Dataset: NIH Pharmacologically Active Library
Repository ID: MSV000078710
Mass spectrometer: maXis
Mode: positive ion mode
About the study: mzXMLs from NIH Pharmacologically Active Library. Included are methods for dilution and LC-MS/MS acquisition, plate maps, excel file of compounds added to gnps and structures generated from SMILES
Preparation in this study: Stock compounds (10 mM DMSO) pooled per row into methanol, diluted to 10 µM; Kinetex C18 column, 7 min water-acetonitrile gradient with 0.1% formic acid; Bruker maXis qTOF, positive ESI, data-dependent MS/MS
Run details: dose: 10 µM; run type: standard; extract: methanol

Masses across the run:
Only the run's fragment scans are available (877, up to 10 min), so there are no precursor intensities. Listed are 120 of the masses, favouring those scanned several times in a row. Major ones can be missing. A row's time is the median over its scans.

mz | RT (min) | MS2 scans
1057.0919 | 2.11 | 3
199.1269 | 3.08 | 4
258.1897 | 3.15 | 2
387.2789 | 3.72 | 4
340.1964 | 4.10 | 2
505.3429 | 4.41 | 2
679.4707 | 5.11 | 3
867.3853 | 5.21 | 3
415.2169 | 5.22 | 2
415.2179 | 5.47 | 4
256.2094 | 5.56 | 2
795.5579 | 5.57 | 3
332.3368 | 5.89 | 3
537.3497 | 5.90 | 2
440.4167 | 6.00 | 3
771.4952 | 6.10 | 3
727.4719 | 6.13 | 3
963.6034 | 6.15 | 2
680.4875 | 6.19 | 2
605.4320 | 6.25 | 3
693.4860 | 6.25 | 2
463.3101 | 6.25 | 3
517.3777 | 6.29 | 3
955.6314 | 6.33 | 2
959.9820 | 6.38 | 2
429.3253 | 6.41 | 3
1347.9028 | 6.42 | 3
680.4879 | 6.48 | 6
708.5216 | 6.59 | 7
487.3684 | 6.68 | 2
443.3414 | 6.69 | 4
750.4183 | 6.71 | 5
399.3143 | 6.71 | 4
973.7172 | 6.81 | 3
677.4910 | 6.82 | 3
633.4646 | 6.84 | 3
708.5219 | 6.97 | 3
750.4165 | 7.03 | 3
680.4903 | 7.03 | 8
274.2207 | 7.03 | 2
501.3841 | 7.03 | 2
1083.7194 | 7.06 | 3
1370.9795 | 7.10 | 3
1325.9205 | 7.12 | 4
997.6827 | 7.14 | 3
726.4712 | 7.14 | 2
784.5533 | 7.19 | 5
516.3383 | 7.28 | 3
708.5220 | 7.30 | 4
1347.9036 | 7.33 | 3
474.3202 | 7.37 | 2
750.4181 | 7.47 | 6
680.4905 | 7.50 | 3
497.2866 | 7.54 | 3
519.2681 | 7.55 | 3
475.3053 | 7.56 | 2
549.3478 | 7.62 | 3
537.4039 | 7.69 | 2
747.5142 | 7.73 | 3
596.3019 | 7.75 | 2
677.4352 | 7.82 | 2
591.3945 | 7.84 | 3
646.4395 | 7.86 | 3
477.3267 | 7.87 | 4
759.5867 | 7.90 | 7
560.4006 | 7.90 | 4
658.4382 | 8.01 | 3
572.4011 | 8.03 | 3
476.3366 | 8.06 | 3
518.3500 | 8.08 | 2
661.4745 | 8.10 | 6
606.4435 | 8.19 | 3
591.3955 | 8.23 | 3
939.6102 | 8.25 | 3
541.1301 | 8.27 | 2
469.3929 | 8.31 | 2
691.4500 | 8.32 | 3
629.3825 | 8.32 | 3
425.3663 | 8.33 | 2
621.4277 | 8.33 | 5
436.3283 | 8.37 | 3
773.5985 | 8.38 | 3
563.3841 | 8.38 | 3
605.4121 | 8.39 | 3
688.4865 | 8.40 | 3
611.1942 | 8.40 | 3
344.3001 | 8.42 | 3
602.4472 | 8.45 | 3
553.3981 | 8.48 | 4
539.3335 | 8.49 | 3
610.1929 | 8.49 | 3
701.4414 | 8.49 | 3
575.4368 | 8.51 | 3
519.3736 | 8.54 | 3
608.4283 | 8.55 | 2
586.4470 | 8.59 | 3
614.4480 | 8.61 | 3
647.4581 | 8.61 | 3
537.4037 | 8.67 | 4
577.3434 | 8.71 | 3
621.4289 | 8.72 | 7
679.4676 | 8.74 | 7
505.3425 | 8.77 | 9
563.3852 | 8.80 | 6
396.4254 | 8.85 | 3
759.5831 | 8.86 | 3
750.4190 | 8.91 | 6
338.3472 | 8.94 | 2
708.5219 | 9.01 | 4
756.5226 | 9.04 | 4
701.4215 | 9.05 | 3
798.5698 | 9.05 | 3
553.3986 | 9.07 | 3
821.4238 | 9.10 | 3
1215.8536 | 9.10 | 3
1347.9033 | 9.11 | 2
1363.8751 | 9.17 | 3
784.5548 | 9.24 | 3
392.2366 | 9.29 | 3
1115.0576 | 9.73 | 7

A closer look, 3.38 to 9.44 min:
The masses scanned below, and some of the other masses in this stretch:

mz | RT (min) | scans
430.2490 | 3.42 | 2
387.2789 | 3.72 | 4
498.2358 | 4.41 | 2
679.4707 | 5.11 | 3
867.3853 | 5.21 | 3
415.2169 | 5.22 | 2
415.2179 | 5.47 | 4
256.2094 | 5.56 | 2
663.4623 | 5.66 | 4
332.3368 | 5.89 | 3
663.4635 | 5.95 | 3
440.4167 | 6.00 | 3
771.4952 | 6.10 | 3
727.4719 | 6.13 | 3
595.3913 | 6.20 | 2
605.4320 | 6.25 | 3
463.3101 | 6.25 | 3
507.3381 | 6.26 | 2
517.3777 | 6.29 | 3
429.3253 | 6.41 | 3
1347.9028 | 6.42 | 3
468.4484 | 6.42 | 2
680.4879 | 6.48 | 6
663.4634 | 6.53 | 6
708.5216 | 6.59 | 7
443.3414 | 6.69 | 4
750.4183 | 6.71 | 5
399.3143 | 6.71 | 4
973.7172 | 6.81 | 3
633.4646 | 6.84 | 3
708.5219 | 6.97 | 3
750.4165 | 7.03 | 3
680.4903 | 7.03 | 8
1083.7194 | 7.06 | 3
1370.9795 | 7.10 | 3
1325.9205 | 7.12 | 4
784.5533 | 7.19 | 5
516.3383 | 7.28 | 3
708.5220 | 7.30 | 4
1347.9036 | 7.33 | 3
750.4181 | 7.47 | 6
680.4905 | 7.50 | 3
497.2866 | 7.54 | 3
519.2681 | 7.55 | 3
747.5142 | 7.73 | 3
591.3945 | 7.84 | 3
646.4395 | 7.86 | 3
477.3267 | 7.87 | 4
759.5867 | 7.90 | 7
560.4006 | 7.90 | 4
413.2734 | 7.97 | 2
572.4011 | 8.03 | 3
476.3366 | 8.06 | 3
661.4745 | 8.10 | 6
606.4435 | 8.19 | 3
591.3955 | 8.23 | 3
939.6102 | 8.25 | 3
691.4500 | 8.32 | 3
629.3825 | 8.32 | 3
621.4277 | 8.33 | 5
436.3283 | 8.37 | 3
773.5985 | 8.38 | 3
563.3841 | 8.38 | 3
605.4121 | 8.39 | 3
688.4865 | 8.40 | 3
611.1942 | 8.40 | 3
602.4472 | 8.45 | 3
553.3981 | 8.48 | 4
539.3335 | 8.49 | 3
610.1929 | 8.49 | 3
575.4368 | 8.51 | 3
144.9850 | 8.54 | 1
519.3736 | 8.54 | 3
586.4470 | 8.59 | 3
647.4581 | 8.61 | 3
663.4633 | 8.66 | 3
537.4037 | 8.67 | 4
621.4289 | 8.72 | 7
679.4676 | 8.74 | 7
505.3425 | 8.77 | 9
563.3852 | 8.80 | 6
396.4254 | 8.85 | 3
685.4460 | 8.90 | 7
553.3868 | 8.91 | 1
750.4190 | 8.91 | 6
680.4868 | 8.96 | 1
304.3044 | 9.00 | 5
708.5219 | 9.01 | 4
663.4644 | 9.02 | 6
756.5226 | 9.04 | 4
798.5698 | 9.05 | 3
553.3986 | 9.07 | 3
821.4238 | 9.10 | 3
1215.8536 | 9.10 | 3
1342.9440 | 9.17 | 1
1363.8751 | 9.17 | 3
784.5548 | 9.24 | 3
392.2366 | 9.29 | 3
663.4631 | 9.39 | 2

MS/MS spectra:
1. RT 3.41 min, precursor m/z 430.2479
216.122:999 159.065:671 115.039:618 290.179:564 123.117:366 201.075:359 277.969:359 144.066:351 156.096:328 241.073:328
The ion is C21H36NO8+. A better scan would help confirm this.

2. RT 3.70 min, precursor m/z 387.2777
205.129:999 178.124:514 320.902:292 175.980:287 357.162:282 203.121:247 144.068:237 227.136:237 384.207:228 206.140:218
The ion is C20H36N4NaO2+. A better scan would help confirm this. Some main peaks are unassigned, so the spectrum may be mixed.

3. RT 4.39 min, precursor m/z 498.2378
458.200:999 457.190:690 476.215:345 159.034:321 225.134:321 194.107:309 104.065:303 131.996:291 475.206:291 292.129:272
[M+Na]+ of C29H31F2N3O; best candidate, uncertain: Fluspirilen, O=C1NCN(c2ccccc2)C12CCN(CCCC(c1ccc(F)cc1)c1ccc(F)cc1)CC2. Another ion of the same compound would help confirm this. Estimated probability 0.55.

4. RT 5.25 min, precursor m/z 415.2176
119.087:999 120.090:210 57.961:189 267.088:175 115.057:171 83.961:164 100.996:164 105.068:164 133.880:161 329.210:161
Best ion formula, uncertain: C24H32ClN2O2+. A better scan would help confirm this.

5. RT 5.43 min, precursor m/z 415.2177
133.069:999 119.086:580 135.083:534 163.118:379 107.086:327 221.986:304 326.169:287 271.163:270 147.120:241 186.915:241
Best ion formula, uncertain: C24H32ClN2O2+. A better scan would help confirm this. Some main peaks are unassigned, so the spectrum may be mixed.

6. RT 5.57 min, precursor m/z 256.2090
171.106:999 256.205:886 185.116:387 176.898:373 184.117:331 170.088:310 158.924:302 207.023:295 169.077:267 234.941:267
Best ion formula, uncertain: C18H26N+. A better scan would help confirm this. Some main peaks are unassigned, so the spectrum may be mixed.

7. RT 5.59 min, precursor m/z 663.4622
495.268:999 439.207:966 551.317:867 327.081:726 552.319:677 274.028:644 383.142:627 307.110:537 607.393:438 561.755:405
Best ion formula, uncertain: C42H64O4P+. A better scan would help confirm this. Some main peaks are unassigned, so the spectrum may be mixed.

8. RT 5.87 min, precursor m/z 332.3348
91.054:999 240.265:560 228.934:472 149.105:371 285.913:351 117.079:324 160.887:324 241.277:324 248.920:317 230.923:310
Best ion formula, uncertain: C23H42N+. A better scan would help confirm this. Some main peaks are unassigned, so the spectrum may be mixed.

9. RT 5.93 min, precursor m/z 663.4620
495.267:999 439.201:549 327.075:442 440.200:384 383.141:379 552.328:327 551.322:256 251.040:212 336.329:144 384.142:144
[M+H]+ of C42H63O4P; best candidate, uncertain: Tris(2,4-di-tert-butylphenyl)phosphate, CC(C)(C)c1ccc(OP(=O)(Oc2ccc(C(C)(C)C)cc2C(C)(C)C)Oc2ccc(C(C)(C)C)cc2C(C)(C)C)c(C(C)(C)C)c1. A better scan would help confirm this. Estimated probability 0.70.
Peak assignments: 551.322: C34H48O4P+; 495.267: C30H40O4P+; 439.201: C26H32O4P+; 383.141: C22H24O4P+; 327.075: C18H16O4P+
Structure candidates for C42H63O4P [M+H]+, most likely first: Tris(2,4-di-tert-butylphenyl)phosphate, CC(C)(C)c1ccc(OP(=O)(Oc2ccc(C(C)(C)C)cc2C(C)(C)C)Oc2ccc(C(C)(C)C)cc2C(C)(C)C)c(C(C)(C)C)c1 0.70; none of these 0.30

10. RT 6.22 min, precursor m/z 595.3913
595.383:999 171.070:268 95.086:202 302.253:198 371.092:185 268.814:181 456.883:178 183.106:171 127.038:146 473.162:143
Best ion formula, uncertain: C33H55O9+. A better scan would help confirm this. Some main peaks are unassigned, so the spectrum may be mixed.

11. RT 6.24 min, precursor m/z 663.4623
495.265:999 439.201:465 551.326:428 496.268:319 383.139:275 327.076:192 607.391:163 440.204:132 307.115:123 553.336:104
Likely Tris(2,4-di-tert-butylphenyl)phosphate, CC(C)(C)c1ccc(OP(=O)(Oc2ccc(C(C)(C)C)cc2C(C)(C)C)Oc2ccc(C(C)(C)C)cc2C(C)(C)C)c(C(C)(C)C)c1 (C42H63O4P, [M+H]+). Estimated probability 0.80. Class: Organic phosphoric acids and derivatives.
Peak assignments: 607.391: C38H56O4P+; 553.336: C34H50O4P+; 551.326: C34H48O4P+; 495.265: C30H40O4P+; 439.201: C26H32O4P+; 383.139: C22H24O4P+
Structure candidates for C42H63O4P [M+H]+, most likely first: Tris(2,4-di-tert-butylphenyl)phosphate, CC(C)(C)c1ccc(OP(=O)(Oc2ccc(C(C)(C)C)cc2C(C)(C)C)Oc2ccc(C(C)(C)C)cc2C(C)(C)C)c(C(C)(C)C)c1 0.80; none of these 0.20

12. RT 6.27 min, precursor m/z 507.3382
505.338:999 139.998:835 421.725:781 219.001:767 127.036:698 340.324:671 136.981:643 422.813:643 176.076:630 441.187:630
Best ion formula, uncertain: C29H47O7+. A better scan would help confirm this. Some main peaks are unassigned, so the spectrum may be mixed.

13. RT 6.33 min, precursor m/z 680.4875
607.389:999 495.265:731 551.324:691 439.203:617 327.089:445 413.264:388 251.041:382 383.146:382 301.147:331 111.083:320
Best ion formula, uncertain: C42H67NO4P+. Another ion of the same compound would help confirm this. Estimated probability 0.74.
Peak assignments: 607.389: C38H56O4P+; 551.324: C34H48O4P+; 495.265: C30H40O4P+; 439.203: C26H32O4P+

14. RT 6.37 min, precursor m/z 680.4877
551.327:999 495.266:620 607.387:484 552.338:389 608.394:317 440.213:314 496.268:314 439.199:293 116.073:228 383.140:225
Best ion formula, uncertain: C42H67NO4P+. Another ion of the same compound would help confirm this. Estimated probability 0.64.
Peak assignments: 607.387: C38H56O4P+; 551.327: C34H48O4P+; 495.266: C30H40O4P+; 439.199: C26H32O4P+; 383.140: C22H24O4P+

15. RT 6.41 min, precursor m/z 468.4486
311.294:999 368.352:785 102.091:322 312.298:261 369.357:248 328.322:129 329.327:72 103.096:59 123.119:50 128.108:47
[M+H]+ of C29H57NO3; a weak lead is CCCCCCCCCCCCCCCCCC(=O)OCCN1C(C)(C)CC(O)CC1(C)C or something close to it. Estimated probability 0.60. Class: Fatty Acyls.
Peak assignments: 368.352: C23H46NO2+; 328.322: C20H42NO2+; 311.294: C20H39O2+; 128.108: C7H14NO+; 102.091: C5H12NO+

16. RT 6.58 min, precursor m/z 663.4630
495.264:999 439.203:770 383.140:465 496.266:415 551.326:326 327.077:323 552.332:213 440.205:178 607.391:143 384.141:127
Likely Tris(2,4-di-tert-butylphenyl)phosphate, CC(C)(C)c1ccc(OP(=O)(Oc2ccc(C(C)(C)C)cc2C(C)(C)C)Oc2ccc(C(C)(C)C)cc2C(C)(C)C)c(C(C)(C)C)c1 (C42H63O4P, [M+H]+). Estimated probability 0.81. Class: Organic phosphoric acids and derivatives.
Peak assignments: 607.391: C38H56O4P+; 551.326: C34H48O4P+; 495.264: C30H40O4P+; 439.203: C26H32O4P+; 383.140: C22H24O4P+
Structure candidates for C42H63O4P [M+H]+, most likely first: Tris(2,4-di-tert-butylphenyl)phosphate, CC(C)(C)c1ccc(OP(=O)(Oc2ccc(C(C)(C)C)cc2C(C)(C)C)Oc2ccc(C(C)(C)C)cc2C(C)(C)C)c(C(C)(C)C)c1 0.81; none of these 0.19

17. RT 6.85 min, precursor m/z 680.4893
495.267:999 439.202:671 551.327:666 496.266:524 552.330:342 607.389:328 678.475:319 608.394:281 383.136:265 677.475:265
Likely Tris(2,4-di-tert-butylphenyl)phosphate, CC(C)(C)c1ccc(OP(=O)(Oc2ccc(C(C)(C)C)cc2C(C)(C)C)Oc2ccc(C(C)(C)C)cc2C(C)(C)C)c(C(C)(C)C)c1 (C42H63O4P, [M+NH4]+). Estimated probability 0.75.
Peak assignments: 607.389: C38H56O4P+; 551.327: C34H48O4P+; 495.267: C30H40O4P+; 439.202: C26H32O4P+; 383.136: C22H24O4P+
Structure candidates for C42H63O4P [M+NH4]+, most likely first: Tris(2,4-di-tert-butylphenyl)phosphate, CC(C)(C)c1ccc(OP(=O)(Oc2ccc(C(C)(C)C)cc2C(C)(C)C)Oc2ccc(C(C)(C)C)cc2C(C)(C)C)c(C(C)(C)C)c1 0.75; none of these 0.25

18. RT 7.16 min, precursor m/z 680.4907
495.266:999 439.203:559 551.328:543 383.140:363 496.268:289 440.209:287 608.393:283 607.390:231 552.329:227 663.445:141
[M+NH4]+ of C42H63O4P; best candidate, uncertain: Tris(2,4-di-tert-butylphenyl)phosphate, CC(C)(C)c1ccc(OP(=O)(Oc2ccc(C(C)(C)C)cc2C(C)(C)C)Oc2ccc(C(C)(C)C)cc2C(C)(C)C)c(C(C)(C)C)c1. Estimated probability 0.58.
Peak assignments: 663.445: C42H64O4P+; 607.390: C38H56O4P+; 551.328: C34H48O4P+; 495.266: C30H40O4P+; 439.203: C26H32O4P+; 383.140: C22H24O4P+
Structure candidates for C42H63O4P [M+NH4]+, most likely first: Tris(2,4-di-tert-butylphenyl)phosphate, CC(C)(C)c1ccc(OP(=O)(Oc2ccc(C(C)(C)C)cc2C(C)(C)C)Oc2ccc(C(C)(C)C)cc2C(C)(C)C)c(C(C)(C)C)c1 0.58; none of these 0.42

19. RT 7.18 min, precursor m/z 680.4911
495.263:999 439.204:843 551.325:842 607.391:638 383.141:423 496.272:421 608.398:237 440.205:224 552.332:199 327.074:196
[M+NH4]+ of C42H63O4P; best candidate, uncertain: Tris(2,4-di-tert-butylphenyl)phosphate, CC(C)(C)c1ccc(OP(=O)(Oc2ccc(C(C)(C)C)cc2C(C)(C)C)Oc2ccc(C(C)(C)C)cc2C(C)(C)C)c(C(C)(C)C)c1. Estimated probability 0.59.
Peak assignments: 607.391: C38H56O4P+; 551.325: C34H48O4P+; 495.263: C30H40O4P+; 439.204: C26H32O4P+; 383.141: C22H24O4P+; 327.074: C18H16O4P+
Structure candidates for C42H63O4P [M+NH4]+, most likely first: Tris(2,4-di-tert-butylphenyl)phosphate, CC(C)(C)c1ccc(OP(=O)(Oc2ccc(C(C)(C)C)cc2C(C)(C)C)Oc2ccc(C(C)(C)C)cc2C(C)(C)C)c(C(C)(C)C)c1 0.59; none of these 0.41

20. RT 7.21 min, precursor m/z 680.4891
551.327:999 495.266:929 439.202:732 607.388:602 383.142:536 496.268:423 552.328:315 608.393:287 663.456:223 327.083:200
Likely Tris(2,4-di-tert-butylphenyl)phosphate, CC(C)(C)c1ccc(OP(=O)(Oc2ccc(C(C)(C)C)cc2C(C)(C)C)Oc2ccc(C(C)(C)C)cc2C(C)(C)C)c(C(C)(C)C)c1 (C42H63O4P, [M+NH4]+). Estimated probability 0.82. Class: Organic phosphoric acids and derivatives.
Peak assignments: 663.456: C42H64O4P+; 607.388: C38H56O4P+; 551.327: C34H48O4P+; 495.266: C30H40O4P+; 439.202: C26H32O4P+; 383.142: C22H24O4P+
Structure candidates for C42H63O4P [M+NH4]+, most likely first: Tris(2,4-di-tert-butylphenyl)phosphate, CC(C)(C)c1ccc(OP(=O)(Oc2ccc(C(C)(C)C)cc2C(C)(C)C)Oc2ccc(C(C)(C)C)cc2C(C)(C)C)c(C(C)(C)C)c1 0.82; none of these 0.18

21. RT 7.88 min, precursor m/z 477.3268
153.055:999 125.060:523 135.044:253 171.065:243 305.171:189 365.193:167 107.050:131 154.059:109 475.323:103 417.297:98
Best ion formula, uncertain: C26H46NaO6+. Estimated probability 0.66.
Peak assignments: 417.297: C24H42NaO4+; 365.193: C18H30NaO6+; 305.171: C16H26NaO4+; 171.065: C8H11O4+; 153.055: C8H9O3+; 135.044: C8H7O2+; 125.060: C7H9O2+; 107.050: C7H7O+

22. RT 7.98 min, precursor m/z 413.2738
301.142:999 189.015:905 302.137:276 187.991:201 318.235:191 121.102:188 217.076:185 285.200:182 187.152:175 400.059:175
Best ion formula, uncertain: C26H37O4+. Possibly formed in the source. Some main peaks are unassigned, so the spectrum may be mixed.

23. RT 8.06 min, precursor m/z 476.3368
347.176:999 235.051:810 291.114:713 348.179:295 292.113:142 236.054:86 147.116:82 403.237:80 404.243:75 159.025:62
Likely formula C28H43O3P ([M+NH4]+, ion C28H47NO3P+). Estimated probability 0.86. Class: Benzene and substituted derivatives.
Peak assignments: 403.237: C24H36O3P+; 347.176: C20H28O3P+; 291.114: C16H20O3P+; 147.116: C11H15+
Structure candidates for C28H43O3P [M+NH4]+, most likely first: bis(2,4-ditert-butylphenyl) hydrogen phosphite, CC(C)(C)c1ccc(OP(O)Oc2ccc(C(C)(C)C)cc2C(C)(C)C)c(C(C)(C)C)c1 0.41; none of these 0.59

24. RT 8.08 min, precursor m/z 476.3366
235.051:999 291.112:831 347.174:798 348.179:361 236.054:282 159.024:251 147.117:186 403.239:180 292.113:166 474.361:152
Likely formula C28H43O3P ([M+NH4]+, ion C28H47NO3P+). Estimated probability 0.81.
Peak assignments: 403.239: C24H36O3P+; 347.174: C20H28O3P+; 291.112: C16H20O3P+; 147.117: C11H15+
Structure candidates for C28H43O3P [M+NH4]+, most likely first: bis(2,4-ditert-butylphenyl) hydrogen phosphite, CC(C)(C)c1ccc(OP(O)Oc2ccc(C(C)(C)C)cc2C(C)(C)C)c(C(C)(C)C)c1 0.41; none of these 0.59

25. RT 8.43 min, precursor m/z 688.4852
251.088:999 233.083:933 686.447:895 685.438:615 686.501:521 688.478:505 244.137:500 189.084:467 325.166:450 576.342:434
Best ion formula, uncertain: C44H67NO3P+. Another ion of the same compound would help confirm this.

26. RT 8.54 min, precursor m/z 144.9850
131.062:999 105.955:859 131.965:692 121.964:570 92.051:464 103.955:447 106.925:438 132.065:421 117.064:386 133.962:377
Likely inorganic or metal-containing ion. A better scan would help confirm this. Estimated probability 0.60.

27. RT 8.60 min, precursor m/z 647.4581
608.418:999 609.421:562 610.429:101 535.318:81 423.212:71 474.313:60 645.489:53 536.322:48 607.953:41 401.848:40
Best ion formula, uncertain: C42H64O3P+. A better scan would help confirm this.

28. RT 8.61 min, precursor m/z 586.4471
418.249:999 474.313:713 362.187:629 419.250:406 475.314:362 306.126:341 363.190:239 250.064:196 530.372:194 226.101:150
Likely formula C36H60NO3P ([M+H]+, ion C36H61NO3P+). Estimated probability 0.79. Class: Benzene and substituted derivatives.
Peak assignments: 530.372: C32H53NO3P+; 474.313: C28H45NO3P+; 418.249: C24H37NO3P+; 362.187: C20H29NO3P+
Structure candidates for C36H60NO3P [M+H]+, most likely first: CCCCN(CCCC)P(=O)(Oc1ccc(C(C)(C)C)cc1C(C)(C)C)Oc1ccc(C(C)(C)C)cc1C(C)(C)C (in silico) 0.11; CC(C)(C)c1cc(C(C)(C)C)c(OP(N)(=O)Oc2c(C(C)(C)C)cc(C(C)(C)C)cc2C(C)(C)C)c(C(C)(C)C)c1 (in silico) 0.03; none of these 0.86

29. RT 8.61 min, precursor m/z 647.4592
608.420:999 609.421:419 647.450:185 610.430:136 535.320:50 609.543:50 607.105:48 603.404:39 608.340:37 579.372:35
Best ion formula, uncertain: C42H64O3P+. A better scan would help confirm this. Some main peaks are unassigned, so the spectrum may be mixed.

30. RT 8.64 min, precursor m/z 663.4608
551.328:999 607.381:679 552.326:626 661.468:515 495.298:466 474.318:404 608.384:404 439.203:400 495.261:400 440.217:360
Best ion formula, uncertain: C42H64O4P+. A better scan would help confirm this. Some main peaks are unassigned, so the spectrum may be mixed.

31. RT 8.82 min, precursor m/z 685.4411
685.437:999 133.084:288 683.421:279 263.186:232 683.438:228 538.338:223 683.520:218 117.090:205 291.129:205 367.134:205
Best ion formula, uncertain: C42H63NaO4P+. Another ion of the same compound would help confirm this.

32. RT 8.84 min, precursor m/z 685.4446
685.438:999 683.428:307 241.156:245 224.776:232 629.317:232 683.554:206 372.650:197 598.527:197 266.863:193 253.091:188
Best ion formula, uncertain: C42H63NaO4P+. Another ion of the same compound would help confirm this.

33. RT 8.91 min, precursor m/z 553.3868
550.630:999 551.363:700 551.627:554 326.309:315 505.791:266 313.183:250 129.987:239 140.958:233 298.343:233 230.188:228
Best ion formula, uncertain: C30H58NaO5S+. A better scan would help confirm this. Some main peaks are unassigned, so the spectrum may be mixed.

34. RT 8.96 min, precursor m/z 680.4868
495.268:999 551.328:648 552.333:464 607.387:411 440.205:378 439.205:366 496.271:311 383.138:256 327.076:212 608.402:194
[M+NH4]+ of C42H63O4P; best candidate, uncertain: Tris(2,4-di-tert-butylphenyl)phosphate, CC(C)(C)c1ccc(OP(=O)(Oc2ccc(C(C)(C)C)cc2C(C)(C)C)Oc2ccc(C(C)(C)C)cc2C(C)(C)C)c(C(C)(C)C)c1. A better scan would help confirm this. Estimated probability 0.64.
Peak assignments: 607.387: C38H56O4P+; 551.328: C34H48O4P+; 495.268: C30H40O4P+; 439.205: C26H32O4P+; 383.138: C22H24O4P+
Structure candidates for C42H63O4P [M+NH4]+, most likely first: Tris(2,4-di-tert-butylphenyl)phosphate, CC(C)(C)c1ccc(OP(=O)(Oc2ccc(C(C)(C)C)cc2C(C)(C)C)Oc2ccc(C(C)(C)C)cc2C(C)(C)C)c(C(C)(C)C)c1 0.64; none of these 0.36

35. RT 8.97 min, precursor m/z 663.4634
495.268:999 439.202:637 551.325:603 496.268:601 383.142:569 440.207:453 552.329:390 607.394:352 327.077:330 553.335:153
Likely Tris(2,4-di-tert-butylphenyl)phosphate, CC(C)(C)c1ccc(OP(=O)(Oc2ccc(C(C)(C)C)cc2C(C)(C)C)Oc2ccc(C(C)(C)C)cc2C(C)(C)C)c(C(C)(C)C)c1 (C42H63O4P, [M+H]+). Estimated probability 0.81.
Peak assignments: 607.394: C38H56O4P+; 551.325: C34H48O4P+; 495.268: C30H40O4P+; 439.202: C26H32O4P+; 383.142: C22H24O4P+
Structure candidates for C42H63O4P [M+H]+, most likely first: Tris(2,4-di-tert-butylphenyl)phosphate, CC(C)(C)c1ccc(OP(=O)(Oc2ccc(C(C)(C)C)cc2C(C)(C)C)Oc2ccc(C(C)(C)C)cc2C(C)(C)C)c(C(C)(C)C)c1 0.81; none of these 0.19

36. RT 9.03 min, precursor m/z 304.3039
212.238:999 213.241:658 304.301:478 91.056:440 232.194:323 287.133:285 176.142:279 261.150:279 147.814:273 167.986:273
Best ion formula, uncertain: C21H38N+. A better scan would help confirm this. Some main peaks are unassigned, so the spectrum may be mixed.

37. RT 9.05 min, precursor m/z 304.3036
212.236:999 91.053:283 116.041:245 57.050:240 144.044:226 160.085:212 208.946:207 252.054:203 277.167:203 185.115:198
Best ion formula, uncertain: C21H38N+. A better scan would help confirm this. Some main peaks are unassigned, so the spectrum may be mixed.

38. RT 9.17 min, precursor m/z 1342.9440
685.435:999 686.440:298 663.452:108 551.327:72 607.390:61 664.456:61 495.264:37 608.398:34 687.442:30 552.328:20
The ion is C84H130NO8P2+. Another ion of the same compound would help confirm this. Some main peaks are unassigned, so the spectrum may be mixed.

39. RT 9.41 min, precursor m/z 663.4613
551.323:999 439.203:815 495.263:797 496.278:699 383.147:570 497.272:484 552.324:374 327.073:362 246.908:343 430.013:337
Best ion formula, uncertain: C42H64O4P+. A better scan would help confirm this. Some main peaks are unassigned, so the spectrum may be mixed.

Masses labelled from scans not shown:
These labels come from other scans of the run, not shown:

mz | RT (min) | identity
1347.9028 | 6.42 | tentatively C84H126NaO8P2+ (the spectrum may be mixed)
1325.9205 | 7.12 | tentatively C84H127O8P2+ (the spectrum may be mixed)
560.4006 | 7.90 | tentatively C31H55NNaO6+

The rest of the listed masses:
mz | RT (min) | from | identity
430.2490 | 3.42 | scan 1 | probably C21H36NO8+
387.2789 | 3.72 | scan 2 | probably C20H36N4NaO2+ (the spectrum may be mixed)
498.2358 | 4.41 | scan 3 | tentatively Fluspirilen, C29H31F2N3O [M+Na]+
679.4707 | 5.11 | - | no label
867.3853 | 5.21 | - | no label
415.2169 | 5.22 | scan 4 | tentatively C24H32ClN2O2+
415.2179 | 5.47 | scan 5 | tentatively C24H32ClN2O2+ (the spectrum may be mixed)
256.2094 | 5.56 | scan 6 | tentatively C18H26N+ (the spectrum may be mixed)
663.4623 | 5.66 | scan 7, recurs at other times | tentatively C42H64O4P+ (the spectrum may be mixed) (perhaps background, or a peak's tail)
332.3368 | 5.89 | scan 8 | tentatively C23H42N+ (the spectrum may be mixed)
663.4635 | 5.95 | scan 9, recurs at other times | tentatively Tris(2,4-di-tert-butylphenyl)phosphate, C42H63O4P [M+H]+, usually a lab contaminant (perhaps background, or a peak's tail)
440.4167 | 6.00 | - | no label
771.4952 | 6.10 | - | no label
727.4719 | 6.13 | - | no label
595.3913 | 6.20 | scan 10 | tentatively C33H55O9+ (the spectrum may be mixed), in a PEG-type series, so probably a contaminant
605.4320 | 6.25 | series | probably an ethoxylated polymer, one of a series 44.026 Da apart in neutral mass
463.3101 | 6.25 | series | probably an ethoxylated polymer, one of a series 44.026 Da apart in neutral mass
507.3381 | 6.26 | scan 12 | tentatively C29H47O7+ (the spectrum may be mixed), in a PEG-type series, so probably a contaminant
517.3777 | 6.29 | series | probably an ethoxylated polymer, one of a series 44.026 Da apart in neutral mass
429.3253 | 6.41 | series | probably an ethoxylated polymer, one of a series 44.026 Da apart in neutral mass
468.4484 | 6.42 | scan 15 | tentatively CCCCCCCCCCCCCCCCCC(=O)OCCN1C(C)(C)CC(O)CC1(C)C or an isomer, C29H57NO3 [M+H]+, usually a lab contaminant
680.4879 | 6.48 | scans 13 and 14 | tentatively C42H67NO4P+
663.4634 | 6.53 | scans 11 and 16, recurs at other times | likely Tris(2,4-di-tert-butylphenyl)phosphate, C42H63O4P [M+H]+, usually a lab contaminant (perhaps background, or a peak's tail)
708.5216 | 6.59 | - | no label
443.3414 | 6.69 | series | probably an ethoxylated polymer, one of a series 44.026 Da apart in neutral mass
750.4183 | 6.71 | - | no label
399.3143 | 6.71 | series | probably an ethoxylated polymer, one of a series 44.026 Da apart in neutral mass
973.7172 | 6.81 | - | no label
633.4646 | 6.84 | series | probably an ethoxylated polymer, one of a series 44.026 Da apart in neutral mass
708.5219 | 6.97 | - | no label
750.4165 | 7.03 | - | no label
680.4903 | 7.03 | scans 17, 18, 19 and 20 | likely Tris(2,4-di-tert-butylphenyl)phosphate, C42H63O4P [M+NH4]+, usually a lab contaminant
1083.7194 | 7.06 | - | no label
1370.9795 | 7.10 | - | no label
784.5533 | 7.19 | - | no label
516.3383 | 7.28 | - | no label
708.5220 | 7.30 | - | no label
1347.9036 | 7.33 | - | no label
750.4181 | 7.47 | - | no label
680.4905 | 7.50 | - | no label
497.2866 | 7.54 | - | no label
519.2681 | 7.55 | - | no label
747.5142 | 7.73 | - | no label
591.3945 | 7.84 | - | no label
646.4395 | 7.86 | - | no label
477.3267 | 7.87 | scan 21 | tentatively C26H46NaO6+
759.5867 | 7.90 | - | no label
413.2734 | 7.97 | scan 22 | tentatively C26H37O4+ (the spectrum may be mixed)
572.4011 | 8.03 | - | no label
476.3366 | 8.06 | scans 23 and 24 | probably C28H43O3P [M+NH4]+
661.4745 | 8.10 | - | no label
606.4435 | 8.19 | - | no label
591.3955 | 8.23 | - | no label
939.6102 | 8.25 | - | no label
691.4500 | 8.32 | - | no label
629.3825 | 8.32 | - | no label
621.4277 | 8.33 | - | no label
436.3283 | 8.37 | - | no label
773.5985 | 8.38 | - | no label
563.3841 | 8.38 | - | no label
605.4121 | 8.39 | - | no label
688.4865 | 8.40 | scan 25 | tentatively C44H67NO3P+
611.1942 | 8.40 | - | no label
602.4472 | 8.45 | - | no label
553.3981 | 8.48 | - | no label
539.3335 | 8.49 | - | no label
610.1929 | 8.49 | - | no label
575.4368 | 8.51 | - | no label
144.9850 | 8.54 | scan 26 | probably an inorganic or metal-containing ion
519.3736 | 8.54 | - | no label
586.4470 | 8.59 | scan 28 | probably C36H60NO3P [M+H]+
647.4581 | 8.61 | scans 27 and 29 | tentatively C42H64O3P+
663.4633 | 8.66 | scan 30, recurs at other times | tentatively C42H64O4P+ (the spectrum may be mixed) (perhaps background, or a peak's tail)
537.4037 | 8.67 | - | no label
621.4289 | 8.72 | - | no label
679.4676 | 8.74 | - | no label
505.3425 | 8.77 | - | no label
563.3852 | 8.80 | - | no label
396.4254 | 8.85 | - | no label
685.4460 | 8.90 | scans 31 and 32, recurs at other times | tentatively C42H63NaO4P+ (perhaps background, or a peak's tail)
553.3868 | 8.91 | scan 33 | tentatively C30H58NaO5S+ (the spectrum may be mixed)
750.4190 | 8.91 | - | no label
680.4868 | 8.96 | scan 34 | tentatively Tris(2,4-di-tert-butylphenyl)phosphate, C42H63O4P [M+NH4]+, usually a lab contaminant
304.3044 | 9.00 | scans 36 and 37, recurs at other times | tentatively C21H38N+ (the spectrum may be mixed) (perhaps background, or a peak's tail)
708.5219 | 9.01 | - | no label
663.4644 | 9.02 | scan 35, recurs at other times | likely Tris(2,4-di-tert-butylphenyl)phosphate, C42H63O4P [M+H]+, usually a lab contaminant (perhaps background, or a peak's tail)
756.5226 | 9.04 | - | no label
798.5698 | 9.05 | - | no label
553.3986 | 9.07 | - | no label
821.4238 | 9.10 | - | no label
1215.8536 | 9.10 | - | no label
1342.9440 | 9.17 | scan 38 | probably C84H130NO8P2+ (the spectrum may be mixed)
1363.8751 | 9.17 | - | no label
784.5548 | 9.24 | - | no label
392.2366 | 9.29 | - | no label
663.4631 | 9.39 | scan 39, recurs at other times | tentatively C42H64O4P+ (the spectrum may be mixed) (perhaps background, or a peak's tail)